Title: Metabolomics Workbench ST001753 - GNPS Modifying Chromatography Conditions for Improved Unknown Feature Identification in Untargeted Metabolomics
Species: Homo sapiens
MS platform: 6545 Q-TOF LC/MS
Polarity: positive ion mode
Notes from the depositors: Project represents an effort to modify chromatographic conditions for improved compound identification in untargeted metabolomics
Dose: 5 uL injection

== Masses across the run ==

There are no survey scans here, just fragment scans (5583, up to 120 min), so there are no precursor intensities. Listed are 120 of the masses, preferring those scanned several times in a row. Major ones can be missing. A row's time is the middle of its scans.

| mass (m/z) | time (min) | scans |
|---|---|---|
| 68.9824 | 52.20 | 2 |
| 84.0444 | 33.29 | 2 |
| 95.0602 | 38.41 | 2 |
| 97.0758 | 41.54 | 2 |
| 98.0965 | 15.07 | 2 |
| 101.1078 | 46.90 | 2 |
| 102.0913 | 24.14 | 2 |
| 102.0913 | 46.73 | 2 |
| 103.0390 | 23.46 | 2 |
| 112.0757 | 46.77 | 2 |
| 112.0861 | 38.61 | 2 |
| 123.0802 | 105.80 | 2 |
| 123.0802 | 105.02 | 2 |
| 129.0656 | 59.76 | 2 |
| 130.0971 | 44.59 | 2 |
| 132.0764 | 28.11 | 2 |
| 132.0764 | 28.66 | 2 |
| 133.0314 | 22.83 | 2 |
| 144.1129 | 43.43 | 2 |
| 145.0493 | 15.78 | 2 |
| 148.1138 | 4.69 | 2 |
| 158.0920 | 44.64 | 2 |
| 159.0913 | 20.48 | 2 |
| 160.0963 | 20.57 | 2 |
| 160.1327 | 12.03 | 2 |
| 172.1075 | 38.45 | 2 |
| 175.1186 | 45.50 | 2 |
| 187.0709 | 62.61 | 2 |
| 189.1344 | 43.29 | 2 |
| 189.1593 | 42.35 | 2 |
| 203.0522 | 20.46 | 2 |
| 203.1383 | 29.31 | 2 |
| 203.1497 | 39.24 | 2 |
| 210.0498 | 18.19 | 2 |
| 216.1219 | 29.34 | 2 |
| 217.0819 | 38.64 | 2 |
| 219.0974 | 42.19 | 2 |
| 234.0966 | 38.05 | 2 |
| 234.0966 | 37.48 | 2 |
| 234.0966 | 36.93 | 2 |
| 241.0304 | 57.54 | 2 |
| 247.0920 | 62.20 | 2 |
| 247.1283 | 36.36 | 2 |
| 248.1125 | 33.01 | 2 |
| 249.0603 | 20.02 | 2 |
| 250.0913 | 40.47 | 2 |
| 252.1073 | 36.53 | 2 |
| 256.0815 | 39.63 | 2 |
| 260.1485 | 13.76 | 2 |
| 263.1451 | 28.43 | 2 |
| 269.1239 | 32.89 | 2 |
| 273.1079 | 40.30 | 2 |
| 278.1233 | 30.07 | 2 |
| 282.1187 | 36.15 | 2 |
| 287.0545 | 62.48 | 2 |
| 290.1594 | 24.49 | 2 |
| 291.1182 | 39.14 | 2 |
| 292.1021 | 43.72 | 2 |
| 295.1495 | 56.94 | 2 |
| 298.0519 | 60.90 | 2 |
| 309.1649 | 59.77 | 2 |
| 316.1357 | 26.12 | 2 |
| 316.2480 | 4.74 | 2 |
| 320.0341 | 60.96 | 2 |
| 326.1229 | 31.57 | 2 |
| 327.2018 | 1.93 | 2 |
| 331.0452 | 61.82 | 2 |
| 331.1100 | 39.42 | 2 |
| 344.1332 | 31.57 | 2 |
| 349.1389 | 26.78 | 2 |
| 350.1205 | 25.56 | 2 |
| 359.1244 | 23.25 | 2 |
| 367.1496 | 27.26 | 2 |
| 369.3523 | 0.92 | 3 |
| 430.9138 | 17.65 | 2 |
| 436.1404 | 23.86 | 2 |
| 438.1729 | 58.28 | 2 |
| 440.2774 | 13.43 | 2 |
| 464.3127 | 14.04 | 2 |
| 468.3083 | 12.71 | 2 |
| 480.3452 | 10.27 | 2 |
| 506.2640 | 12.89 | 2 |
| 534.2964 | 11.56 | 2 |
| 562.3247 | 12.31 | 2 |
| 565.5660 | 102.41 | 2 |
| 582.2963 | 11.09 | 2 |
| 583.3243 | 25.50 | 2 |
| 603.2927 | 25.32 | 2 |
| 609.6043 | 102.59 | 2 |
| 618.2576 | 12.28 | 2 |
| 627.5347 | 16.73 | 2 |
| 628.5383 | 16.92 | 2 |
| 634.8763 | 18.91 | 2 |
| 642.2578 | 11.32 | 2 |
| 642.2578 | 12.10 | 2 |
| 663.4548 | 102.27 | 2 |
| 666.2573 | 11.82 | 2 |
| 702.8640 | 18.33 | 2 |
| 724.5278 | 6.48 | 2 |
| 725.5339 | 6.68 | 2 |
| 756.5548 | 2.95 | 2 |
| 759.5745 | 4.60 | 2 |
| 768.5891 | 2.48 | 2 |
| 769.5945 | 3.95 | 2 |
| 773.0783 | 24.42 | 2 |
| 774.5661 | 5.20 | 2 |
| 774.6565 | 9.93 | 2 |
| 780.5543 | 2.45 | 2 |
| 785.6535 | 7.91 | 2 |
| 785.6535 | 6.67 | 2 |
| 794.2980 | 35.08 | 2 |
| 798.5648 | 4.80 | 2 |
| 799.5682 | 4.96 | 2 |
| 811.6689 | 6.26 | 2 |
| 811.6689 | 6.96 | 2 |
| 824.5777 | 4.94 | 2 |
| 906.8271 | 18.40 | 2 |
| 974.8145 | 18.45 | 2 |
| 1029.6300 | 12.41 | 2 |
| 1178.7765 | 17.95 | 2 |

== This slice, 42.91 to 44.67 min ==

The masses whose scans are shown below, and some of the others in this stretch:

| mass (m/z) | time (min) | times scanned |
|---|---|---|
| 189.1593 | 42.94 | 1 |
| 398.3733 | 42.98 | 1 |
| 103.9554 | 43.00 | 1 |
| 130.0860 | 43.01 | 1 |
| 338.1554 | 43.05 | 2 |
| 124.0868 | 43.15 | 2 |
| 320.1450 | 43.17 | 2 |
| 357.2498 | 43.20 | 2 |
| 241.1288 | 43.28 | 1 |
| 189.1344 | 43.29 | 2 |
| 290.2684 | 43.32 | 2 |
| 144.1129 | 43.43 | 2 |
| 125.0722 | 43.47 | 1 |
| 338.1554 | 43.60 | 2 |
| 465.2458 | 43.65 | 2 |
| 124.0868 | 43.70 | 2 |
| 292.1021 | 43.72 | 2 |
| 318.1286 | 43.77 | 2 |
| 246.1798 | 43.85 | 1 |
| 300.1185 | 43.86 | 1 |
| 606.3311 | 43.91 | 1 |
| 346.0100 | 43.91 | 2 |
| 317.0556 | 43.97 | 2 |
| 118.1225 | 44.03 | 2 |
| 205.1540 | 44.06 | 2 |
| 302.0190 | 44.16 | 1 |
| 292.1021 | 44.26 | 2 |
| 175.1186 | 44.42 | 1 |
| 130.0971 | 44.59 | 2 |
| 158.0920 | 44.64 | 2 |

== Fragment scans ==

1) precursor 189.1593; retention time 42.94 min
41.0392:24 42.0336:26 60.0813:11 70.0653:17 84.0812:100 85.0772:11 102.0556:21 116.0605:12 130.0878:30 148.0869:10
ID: Composition C9H21N2O2+; not identified further. (p = 0.99). Class: Carboxylic acids and derivatives.
Peak formulas, by exact mass:
- m/z 41.0392 C3H5+
- m/z 42.0336 C2H4N+
- m/z 60.0813 C3H10N+
- m/z 70.0653 C4H8N+
- m/z 84.0812 C5H10N+
- m/z 102.0556 C4H8NO2+ loss of C5H13N

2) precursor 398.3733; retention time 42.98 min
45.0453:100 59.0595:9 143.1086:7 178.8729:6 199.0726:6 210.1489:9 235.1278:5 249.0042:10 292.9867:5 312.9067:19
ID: By mass alone: 59.0595 C2H7N2+. Formula candidates: C23H48N3O2+ 0.24. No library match.

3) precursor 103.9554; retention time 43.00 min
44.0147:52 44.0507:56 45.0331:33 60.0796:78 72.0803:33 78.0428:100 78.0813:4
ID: Formula: undetermined. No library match.

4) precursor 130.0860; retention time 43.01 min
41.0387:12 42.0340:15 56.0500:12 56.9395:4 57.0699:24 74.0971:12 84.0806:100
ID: Likely formula C6H11NO2 ([M+H]+, ion C6H12NO2+). (p = 0.98). Class: Carboxylic acids and derivatives.
Peak formulas, by exact mass:
- m/z 41.0387 C3H5+ loss of C3H7NO2
- m/z 42.0340 C2H4N+ loss of C4H8O2
- m/z 56.0500 C3H6N+ loss of C3H6O2
- m/z 57.0699 C4H9+ loss of C2H3NO2
- m/z 74.0971 C4H12N+ loss of C2O2
- m/z 84.0806 C5H10N+ loss of CH2O2

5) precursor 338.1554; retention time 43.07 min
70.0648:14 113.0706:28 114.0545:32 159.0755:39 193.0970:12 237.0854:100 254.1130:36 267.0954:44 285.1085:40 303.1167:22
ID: Likely formula C12H23N3O8 ([M+H]+, ion C12H24N3O8+). (p = 0.95).
Peak formulas, by exact mass:
- m/z 70.0648 C4H8N+
- m/z 113.0706 C5H9N2O+
- m/z 114.0545 C5H8NO2+
- m/z 159.0755 C6H11N2O3+
- m/z 193.0970 C10H13N2O2+
- m/z 237.0854 C11H13N2O4+
- m/z 254.1130 C11H16N3O4+
- m/z 285.1085 C12H17N2O6+ loss of 2 H2O + NH3
- m/z 303.1167 C12H19N2O7+ loss of H2O + NH3
Chance of each structure for C12H23N3O8 [M+H]+:
- NC(=O)NCCCC(NCC(=O)C(O)C(O)C(O)CO)C(=O)O (in silico), p=0.12
- NC(=O)NCCCC(NCC1(O)OC(CO)C(O)C1O)C(=O)O (in silico), p=0.03
- none of these, p=0.85

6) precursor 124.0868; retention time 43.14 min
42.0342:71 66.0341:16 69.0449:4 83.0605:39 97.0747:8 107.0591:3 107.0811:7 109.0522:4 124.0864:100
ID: Composition C6H10N3+; not identified further. (p = 1.00).
Peak formulas, by exact mass:
- m/z 42.0342 C2H4N+ loss of C4H6N2
- m/z 66.0341 C4H4N+ loss of C2H6N2
- m/z 69.0449 C3H5N2+ loss of C3H5N
- m/z 83.0605 C4H7N2+ loss of C2H3N
- m/z 124.0864 precursor

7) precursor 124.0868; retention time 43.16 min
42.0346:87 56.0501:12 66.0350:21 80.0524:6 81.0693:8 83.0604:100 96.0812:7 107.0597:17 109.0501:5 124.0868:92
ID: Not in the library, but it fragments like 2,3,5-Trimethylpyrazine (Cc1cnc(C)c(C)n1) offset by +0.9952 = +N -CH. That gives C6H9N3 ([M+H]+). Treat the relationship as a lead only.
Peak formulas, by exact mass:
- m/z 42.0346 C2H4N+ loss of C4H6N2
- m/z 56.0501 C3H6N+ loss of C3H4N2
- m/z 83.0604 C4H7N2+ loss of C2H3N
- m/z 107.0597 C6H7N2+ loss of NH3
- m/z 124.0868 precursor

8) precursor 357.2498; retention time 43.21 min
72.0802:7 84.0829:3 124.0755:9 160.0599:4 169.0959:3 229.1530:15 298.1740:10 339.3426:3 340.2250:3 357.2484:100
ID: By mass alone: 72.0802 C4H10N+. Formula: undetermined. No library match.

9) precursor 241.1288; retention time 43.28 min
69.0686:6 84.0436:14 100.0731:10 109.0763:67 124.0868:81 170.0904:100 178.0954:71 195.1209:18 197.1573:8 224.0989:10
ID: Composition C10H17N4O3+; not identified further.

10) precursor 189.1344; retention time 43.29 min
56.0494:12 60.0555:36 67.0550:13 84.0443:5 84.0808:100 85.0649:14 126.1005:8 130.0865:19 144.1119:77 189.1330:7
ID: C7H16N4O2, seen as [M+H]+. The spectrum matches Homoarginine, N=C(N)NCCCCC(N)C(=O)O (MSI level 2). (Organic acids and derivatives > Carboxylic acids and derivatives).
Peak formulas, by exact mass:
- m/z 56.0494 C3H6N+
- m/z 67.0550 C5H7+
- m/z 84.0808 C5H10N+
- m/z 85.0649 C5H9O+
- m/z 130.0865 C6H12NO2+ from *CCCCC(N)C(=O)O
- m/z 189.1330 precursor

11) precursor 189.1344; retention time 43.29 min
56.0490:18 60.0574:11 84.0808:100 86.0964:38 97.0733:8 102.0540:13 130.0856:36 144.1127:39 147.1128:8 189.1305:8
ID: Level 3: C7H16N4O2 | [M+H]+ | Homoarginine or isomer | N=C(N)NCCCCC(N)C(=O)O. Class: Organic acids and derivatives / Carboxylic acids and derivatives.
Peak formulas, by exact mass:
- m/z 56.0490 C3H6N+
- m/z 84.0808 C5H10N+
- m/z 86.0964 C5H12N+
- m/z 130.0856 C6H12NO2+ loss of CH5N3
- m/z 144.1127 C6H14N3O+ loss of CH3NO

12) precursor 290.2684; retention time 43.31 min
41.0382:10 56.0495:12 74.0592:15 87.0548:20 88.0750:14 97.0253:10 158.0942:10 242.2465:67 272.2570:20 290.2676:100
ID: Composition C16H36NO3+; not identified further. (p = 0.91).
Peak formulas, by exact mass:
- m/z 41.0382 C3H5+
- m/z 56.0495 C3H6N+
- m/z 74.0592 C3H8NO+
- m/z 88.0750 C4H10NO+
- m/z 242.2465 C15H32NO+ loss of CH4O2
- m/z 272.2570 C16H34NO2+ loss of H2O
- m/z 290.2676 precursor

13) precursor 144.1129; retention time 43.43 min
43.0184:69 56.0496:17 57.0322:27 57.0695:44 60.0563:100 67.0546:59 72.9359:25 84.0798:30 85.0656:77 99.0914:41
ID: Likely formula C6H13N3O ([M+H]+, ion C6H14N3O+). (p = 0.94).
Peak formulas, by exact mass:
- m/z 43.0184 C2H3O+
- m/z 56.0496 C3H6N+ loss of C3H8N2O
- m/z 57.0695 C4H9+ loss of C2H5N3O
- m/z 67.0546 C5H7+ loss of CH7N3O
- m/z 84.0798 C5H10N+ loss of CH4N2O
- m/z 85.0656 C5H9O+ loss of CH5N3
- m/z 99.0914 C5H11N2+ loss of CH3NO

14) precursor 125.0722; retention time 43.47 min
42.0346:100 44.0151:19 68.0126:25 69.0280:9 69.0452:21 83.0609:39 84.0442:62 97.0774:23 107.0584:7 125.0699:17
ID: Composition C6H9N2O+; not identified further. (p = 0.92).
Peak formulas, by exact mass:
- m/z 42.0346 C2H4N+ loss of C4H5NO
- m/z 68.0126 C3H2NO+ loss of C3H7N
- m/z 69.0452 C3H5N2+ loss of C3H4O
- m/z 83.0609 C4H7N2+ loss of C2H2O
- m/z 84.0442 C4H6NO+ loss of C2H3N
- m/z 125.0699 precursor

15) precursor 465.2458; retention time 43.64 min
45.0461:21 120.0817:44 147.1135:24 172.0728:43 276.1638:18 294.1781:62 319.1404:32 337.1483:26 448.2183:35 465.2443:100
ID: Likely formula C21H32N6O6 ([M+H]+, ion C21H33N6O6+). (p = 0.94). Class: Polypeptides.
Peak formulas, by exact mass:
- m/z 147.1135 C6H15N2O2+
- m/z 319.1404 C15H19N4O4+
- m/z 337.1483 C15H21N4O5+
- m/z 448.2183 C21H30N5O6+ loss of NH3
- m/z 465.2443 precursor
Chance of each structure for C21H32N6O6 [M+H]+:
- NCCCCC(NC(=O)C(Cc1ccccc1)NC(=O)CNC(=O)C(N)CC(N)=O)C(=O)O (in silico), p=0.21
- none of these, p=0.79

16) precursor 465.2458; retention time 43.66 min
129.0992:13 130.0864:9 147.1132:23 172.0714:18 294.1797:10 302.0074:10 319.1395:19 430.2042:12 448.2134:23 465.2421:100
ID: Likely formula C21H32N6O6 ([M+H]+, ion C21H33N6O6+). (p = 0.95). Class: Polypeptides.
Peak formulas, by exact mass:
- m/z 130.0864 C6H12NO2+
- m/z 147.1132 C6H15N2O2+
- m/z 172.0714 C6H10N3O3+
- m/z 319.1395 C15H19N4O4+
- m/z 465.2421 precursor
Chance of each structure for C21H32N6O6 [M+H]+:
- NCCCCC(NC(=O)C(Cc1ccccc1)NC(=O)CNC(=O)C(N)CC(N)=O)C(=O)O (in silico), p=0.21
- none of these, p=0.79

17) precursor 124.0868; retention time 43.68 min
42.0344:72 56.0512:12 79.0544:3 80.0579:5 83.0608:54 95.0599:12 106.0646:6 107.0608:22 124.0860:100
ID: Composition C6H10N3+; not identified further. (p = 1.00).
Peak formulas, by exact mass:
- m/z 42.0344 C2H4N+ loss of C4H6N2
- m/z 83.0608 C4H7N2+ loss of C2H3N
- m/z 95.0599 C5H7N2+ loss of CH3N
- m/z 107.0608 C6H7N2+ loss of NH3
- m/z 124.0860 precursor

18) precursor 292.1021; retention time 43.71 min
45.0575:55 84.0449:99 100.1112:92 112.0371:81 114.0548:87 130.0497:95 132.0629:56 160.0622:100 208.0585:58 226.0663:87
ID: Best ion formula, uncertain: C11H18NO8+.

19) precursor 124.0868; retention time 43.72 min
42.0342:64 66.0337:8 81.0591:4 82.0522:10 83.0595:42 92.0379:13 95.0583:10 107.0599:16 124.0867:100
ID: Composition C6H10N3+; not identified further. (p = 1.00).
Peak formulas, by exact mass:
- m/z 42.0342 C2H4N+ loss of C4H6N2
- m/z 66.0337 C4H4N+ loss of C2H6N2
- m/z 83.0595 C4H7N2+ loss of C2H3N
- m/z 107.0599 C6H7N2+ loss of NH3
- m/z 124.0867 precursor

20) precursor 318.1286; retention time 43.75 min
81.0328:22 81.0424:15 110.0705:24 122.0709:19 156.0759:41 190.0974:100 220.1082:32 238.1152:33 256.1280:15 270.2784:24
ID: Likely formula C12H19N3O7 ([M+H]+, ion C12H20N3O7+). (p = 0.94). Class: Carboxylic acids and derivatives.
Peak formulas, by exact mass:
- m/z 81.0328 C5H5O+
- m/z 110.0705 C5H8N3+
- m/z 122.0709 C6H8N3+
- m/z 156.0759 C6H10N3O2+
- m/z 190.0974 C10H12N3O+
- m/z 220.1082 C11H14N3O2+
- m/z 256.1280 C11H18N3O4+ loss of CH2O3
Chance of each structure for C12H19N3O7 [M+H]+:
- <small>D</small>-Fructose-<small>L</small>-histidine, O=C(O)C(Cc1cnc[nH]1)NCC(=O)C(O)C(O)C(O)CO, p=0.19
- N-(1-Deoxy-1-fructosyl)histidine, O=C(O)C(Cc1c[nH]cn1)NCC1(O)OC(CO)C(O)C1O, p=0.12
- O=C(O)C(Cc1cnc[nH]1)NCC1(O)OCC(O)C(O)C1O, p=0.05
- none of these, p=0.64

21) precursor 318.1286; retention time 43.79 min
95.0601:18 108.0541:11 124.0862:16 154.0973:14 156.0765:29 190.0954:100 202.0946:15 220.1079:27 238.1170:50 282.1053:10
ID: Likely formula C12H19N3O7 ([M+H]+, ion C12H20N3O7+). (p = 0.95). Class: Carboxylic acids and derivatives.
Peak formulas, by exact mass:
- m/z 95.0601 C5H7N2+
- m/z 124.0862 C6H10N3+
- m/z 154.0973 C7H12N3O+
- m/z 156.0765 C6H10N3O2+
- m/z 220.1079 C11H14N3O2+
- m/z 238.1170 C11H16N3O3+ loss of CH4O4
Chance of each structure for C12H19N3O7 [M+H]+:
- <small>D</small>-Fructose-<small>L</small>-histidine, O=C(O)C(Cc1cnc[nH]1)NCC(=O)C(O)C(O)C(O)CO, p=0.19
- N-(1-Deoxy-1-fructosyl)histidine, O=C(O)C(Cc1c[nH]cn1)NCC1(O)OC(CO)C(O)C1O, p=0.12
- O=C(O)C(Cc1cnc[nH]1)NCC1(O)OCC(O)C(O)C1O, p=0.05
- none of these, p=0.64

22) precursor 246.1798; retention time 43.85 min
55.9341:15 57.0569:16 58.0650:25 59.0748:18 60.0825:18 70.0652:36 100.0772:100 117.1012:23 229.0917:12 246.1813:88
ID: Best ion formula, uncertain: C11H24N3O3+. A better scan would help confirm this.

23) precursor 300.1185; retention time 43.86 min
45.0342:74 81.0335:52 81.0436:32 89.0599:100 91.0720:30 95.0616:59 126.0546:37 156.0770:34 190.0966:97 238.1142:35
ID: Composition C12H18N3O6+; not identified further. This ion alone may not settle the call. (p = 0.93).
Peak formulas, by exact mass:
- m/z 45.0342 C2H5O+
- m/z 81.0335 C5H5O+
- m/z 81.0436 C4H5N2+
- m/z 89.0599 C4H9O2+
- m/z 126.0546 C6H8NO2+
- m/z 156.0770 C6H10N3O2+
- m/z 190.0966 C10H12N3O+

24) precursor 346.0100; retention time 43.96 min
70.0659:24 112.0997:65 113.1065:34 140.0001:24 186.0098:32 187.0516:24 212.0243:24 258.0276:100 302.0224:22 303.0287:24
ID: By mass alone: 113.1065 C6H13N2+, 70.0659 C4H8N+. Possible markers: 70.0659 (proline immonium). Formula: undetermined. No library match.

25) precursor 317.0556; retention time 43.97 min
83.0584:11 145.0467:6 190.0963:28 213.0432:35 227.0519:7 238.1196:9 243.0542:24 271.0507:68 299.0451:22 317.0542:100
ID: Neutral losses: H2O to 299.0451, CH2O2 to 271.0507, C2H2O3 to 243.0542. Formula candidates: C12H15Cl2N4O2+ 0.29. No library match.

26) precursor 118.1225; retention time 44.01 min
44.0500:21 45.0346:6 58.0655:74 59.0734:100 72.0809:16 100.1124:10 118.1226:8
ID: Composition C6H16NO+; not identified further. (p = 1.00). Class: Organonitrogen compounds.
Peak formulas, by exact mass:
- m/z 44.0500 C2H6N+ loss of C4H10O
- m/z 58.0655 C3H8N+ loss of C3H8O
- m/z 72.0809 C4H10N+ loss of C2H6O
- m/z 100.1124 C6H14N+ loss of H2O
- m/z 118.1226 precursor

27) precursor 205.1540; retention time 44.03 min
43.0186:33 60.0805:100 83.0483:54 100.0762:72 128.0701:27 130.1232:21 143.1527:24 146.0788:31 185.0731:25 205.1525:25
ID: Composition C9H21N2O3+; not identified further. (p = 0.96). Class: Carboxylic acids and derivatives. A better scan would help confirm this.
Peak formulas, by exact mass:
- m/z 43.0186 C2H3O+
- m/z 60.0805 C3H10N+
- m/z 83.0483 C5H7O+
- m/z 100.0762 C5H10NO+
- m/z 128.0701 C6H10NO2+
- m/z 130.1232 C7H16NO+ loss of C2H5NO2
- m/z 205.1525 precursor
Chance of each structure for C9H20N2O3 [M+H]+:
- 3-Hydroxy-N6,N6,N6-trimethyl-lysine, C[N+](C)(C)CCCC(O)C(N)C(=O)[O-], p=0.34
- none of these, p=0.66

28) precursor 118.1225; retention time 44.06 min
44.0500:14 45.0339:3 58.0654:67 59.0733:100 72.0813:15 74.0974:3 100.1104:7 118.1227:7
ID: Likely N,N-Diethylethanolamine, CCN(CC)CCO (C6H15NO, [M+H]+). (p = 0.80). Class: Organonitrogen compounds.
Peak formulas, by exact mass:
- m/z 44.0500 C2H6N+ loss of C4H10O
- m/z 58.0654 C3H8N+ loss of C3H8O
- m/z 72.0813 C4H10N+ loss of C2H6O
- m/z 118.1227 precursor
Chance of each structure for C6H15NO [M+H]+:
- N,N-Diethylethanolamine, CCN(CC)CCO, p=0.80
- none of these, p=0.20

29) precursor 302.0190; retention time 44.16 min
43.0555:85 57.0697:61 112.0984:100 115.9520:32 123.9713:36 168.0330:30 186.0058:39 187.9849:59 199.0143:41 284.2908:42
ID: By mass alone: 57.0697 C4H9+. Formula: undetermined. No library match.

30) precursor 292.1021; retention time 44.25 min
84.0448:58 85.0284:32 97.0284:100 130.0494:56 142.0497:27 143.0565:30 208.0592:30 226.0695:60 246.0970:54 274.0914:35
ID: Composition C11H18NO8+; not identified further. (p = 1.00). Class: Carboxylic acids and derivatives.
Peak formulas, by exact mass:
- m/z 84.0448 C4H6NO+
- m/z 85.0284 C4H5O2+
- m/z 97.0284 C5H5O2+
- m/z 130.0494 C5H8NO3+
- m/z 142.0497 C6H8NO3+
- m/z 208.0592 C10H10NO4+
- m/z 226.0695 C10H12NO5+
- m/z 246.0970 C10H16NO6+ loss of CH2O2
- m/z 274.0914 C11H16NO7+ loss of H2O

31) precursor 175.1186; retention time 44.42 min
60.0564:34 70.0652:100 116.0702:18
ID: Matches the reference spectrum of Arginine. Formula C6H14N4O2, ion [M+H]+, structure N=C(N)NCCCC(N)C(=O)O. (Organic acids and derivatives > Carboxylic acids and derivatives).
Peak formulas, by exact mass:
- m/z 70.0652 C4H8N+
- m/z 116.0702 C5H10NO2+ from *CCCC(N)C(=O)O

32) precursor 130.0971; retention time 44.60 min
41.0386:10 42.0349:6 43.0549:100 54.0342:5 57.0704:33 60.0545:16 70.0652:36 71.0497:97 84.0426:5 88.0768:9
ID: Likely formula C5H11N3O ([M+H]+, ion C5H12N3O+). (p = 0.92).
Peak formulas, by exact mass:
- m/z 41.0386 C3H5+ loss of C2H7N3O
- m/z 43.0549 C3H7+ loss of C2H5N3O
- m/z 54.0342 C3H4N+ loss of C2H8N2O
- m/z 57.0704 C4H9+ loss of CH3N3O
- m/z 70.0652 C4H8N+ loss of CH4N2O
- m/z 71.0497 C4H7O+ loss of CH5N3
Chance of each structure:
- 4-guanidinobutanal, N=C(N)NCCCC=O as [M+H]+, p=0.34
- 1-(diaminomethylidene)pyrrolidin-1-ium-2-ol, NC(N)=[N+]1CCCC1O as [M+H]+, p=0.11
- none of these, p=0.55

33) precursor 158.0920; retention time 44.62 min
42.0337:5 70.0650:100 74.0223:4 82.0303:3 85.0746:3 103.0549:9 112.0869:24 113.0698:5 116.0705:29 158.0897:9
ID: Likely formula C6H11N3O2 ([M+H]+, ion C6H12N3O2+). (p = 0.97).
Peak formulas, by exact mass:
- m/z 42.0337 C2H4N+
- m/z 70.0650 C4H8N+ loss of C2H4N2O2
- m/z 112.0869 C5H10N3+ loss of CH2O2
- m/z 116.0705 C5H10NO2+ loss of CH2N2

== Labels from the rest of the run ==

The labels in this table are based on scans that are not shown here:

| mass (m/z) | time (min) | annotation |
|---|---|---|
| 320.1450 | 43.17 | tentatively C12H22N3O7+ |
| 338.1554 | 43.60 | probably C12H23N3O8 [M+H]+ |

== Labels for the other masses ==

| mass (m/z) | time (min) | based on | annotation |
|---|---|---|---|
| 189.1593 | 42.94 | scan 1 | C9H21N2O2+ |
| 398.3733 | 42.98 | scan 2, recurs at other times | not assigned (perhaps background, or a peak's tail) |
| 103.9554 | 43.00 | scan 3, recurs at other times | not assigned (perhaps background, or a peak's tail) |
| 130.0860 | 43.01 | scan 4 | probably C6H11NO2 [M+H]+ |
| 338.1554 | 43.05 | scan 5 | probably C12H23N3O8 [M+H]+ |
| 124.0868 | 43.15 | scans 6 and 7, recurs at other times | probably C6H9N3 [M+H]+ (perhaps background, or a peak's tail) |
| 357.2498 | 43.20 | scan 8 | not assigned |
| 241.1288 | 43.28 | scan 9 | probably C10H17N4O3+ |
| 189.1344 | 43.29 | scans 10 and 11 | putatively Homoarginine, C7H16N4O2 [M+H]+ |
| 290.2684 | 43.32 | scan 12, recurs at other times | C16H36NO3+ (perhaps background, or a peak's tail) |
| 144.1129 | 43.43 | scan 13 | probably C6H13N3O [M+H]+ |
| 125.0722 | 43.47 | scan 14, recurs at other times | C6H9N2O+ (perhaps background, or a peak's tail) |
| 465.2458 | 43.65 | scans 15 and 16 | probably C21H32N6O6 [M+H]+ |
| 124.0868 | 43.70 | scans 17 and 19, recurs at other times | C6H10N3+ (perhaps background, or a peak's tail) |
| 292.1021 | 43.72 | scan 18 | tentatively C11H18NO8+ |
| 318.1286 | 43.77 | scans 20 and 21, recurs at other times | probably C12H19N3O7 [M+H]+ (perhaps background, or a peak's tail) |
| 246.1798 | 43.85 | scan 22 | tentatively C11H24N3O3+ |
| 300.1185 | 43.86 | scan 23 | probably C12H18N3O6+ |
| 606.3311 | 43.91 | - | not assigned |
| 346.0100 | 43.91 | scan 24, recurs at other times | not assigned (perhaps background, or a peak's tail) |
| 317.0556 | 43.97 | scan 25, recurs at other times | not assigned (perhaps background, or a peak's tail) |
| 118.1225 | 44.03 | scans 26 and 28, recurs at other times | likely N,N-Diethylethanolamine, C6H15NO [M+H]+, usually a lab contaminant (perhaps background, or a peak's tail) |
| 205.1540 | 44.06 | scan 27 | probably C9H21N2O3+ |
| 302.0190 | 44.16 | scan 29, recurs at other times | not assigned (perhaps background, or a peak's tail) |
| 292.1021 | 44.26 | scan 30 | C11H18NO8+ |
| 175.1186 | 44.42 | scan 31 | putatively Arginine, C6H14N4O2 [M+H]+ |
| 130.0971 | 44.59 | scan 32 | probably C5H11N3O [M+H]+ |
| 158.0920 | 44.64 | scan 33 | probably C6H11N3O2 [M+H]+ |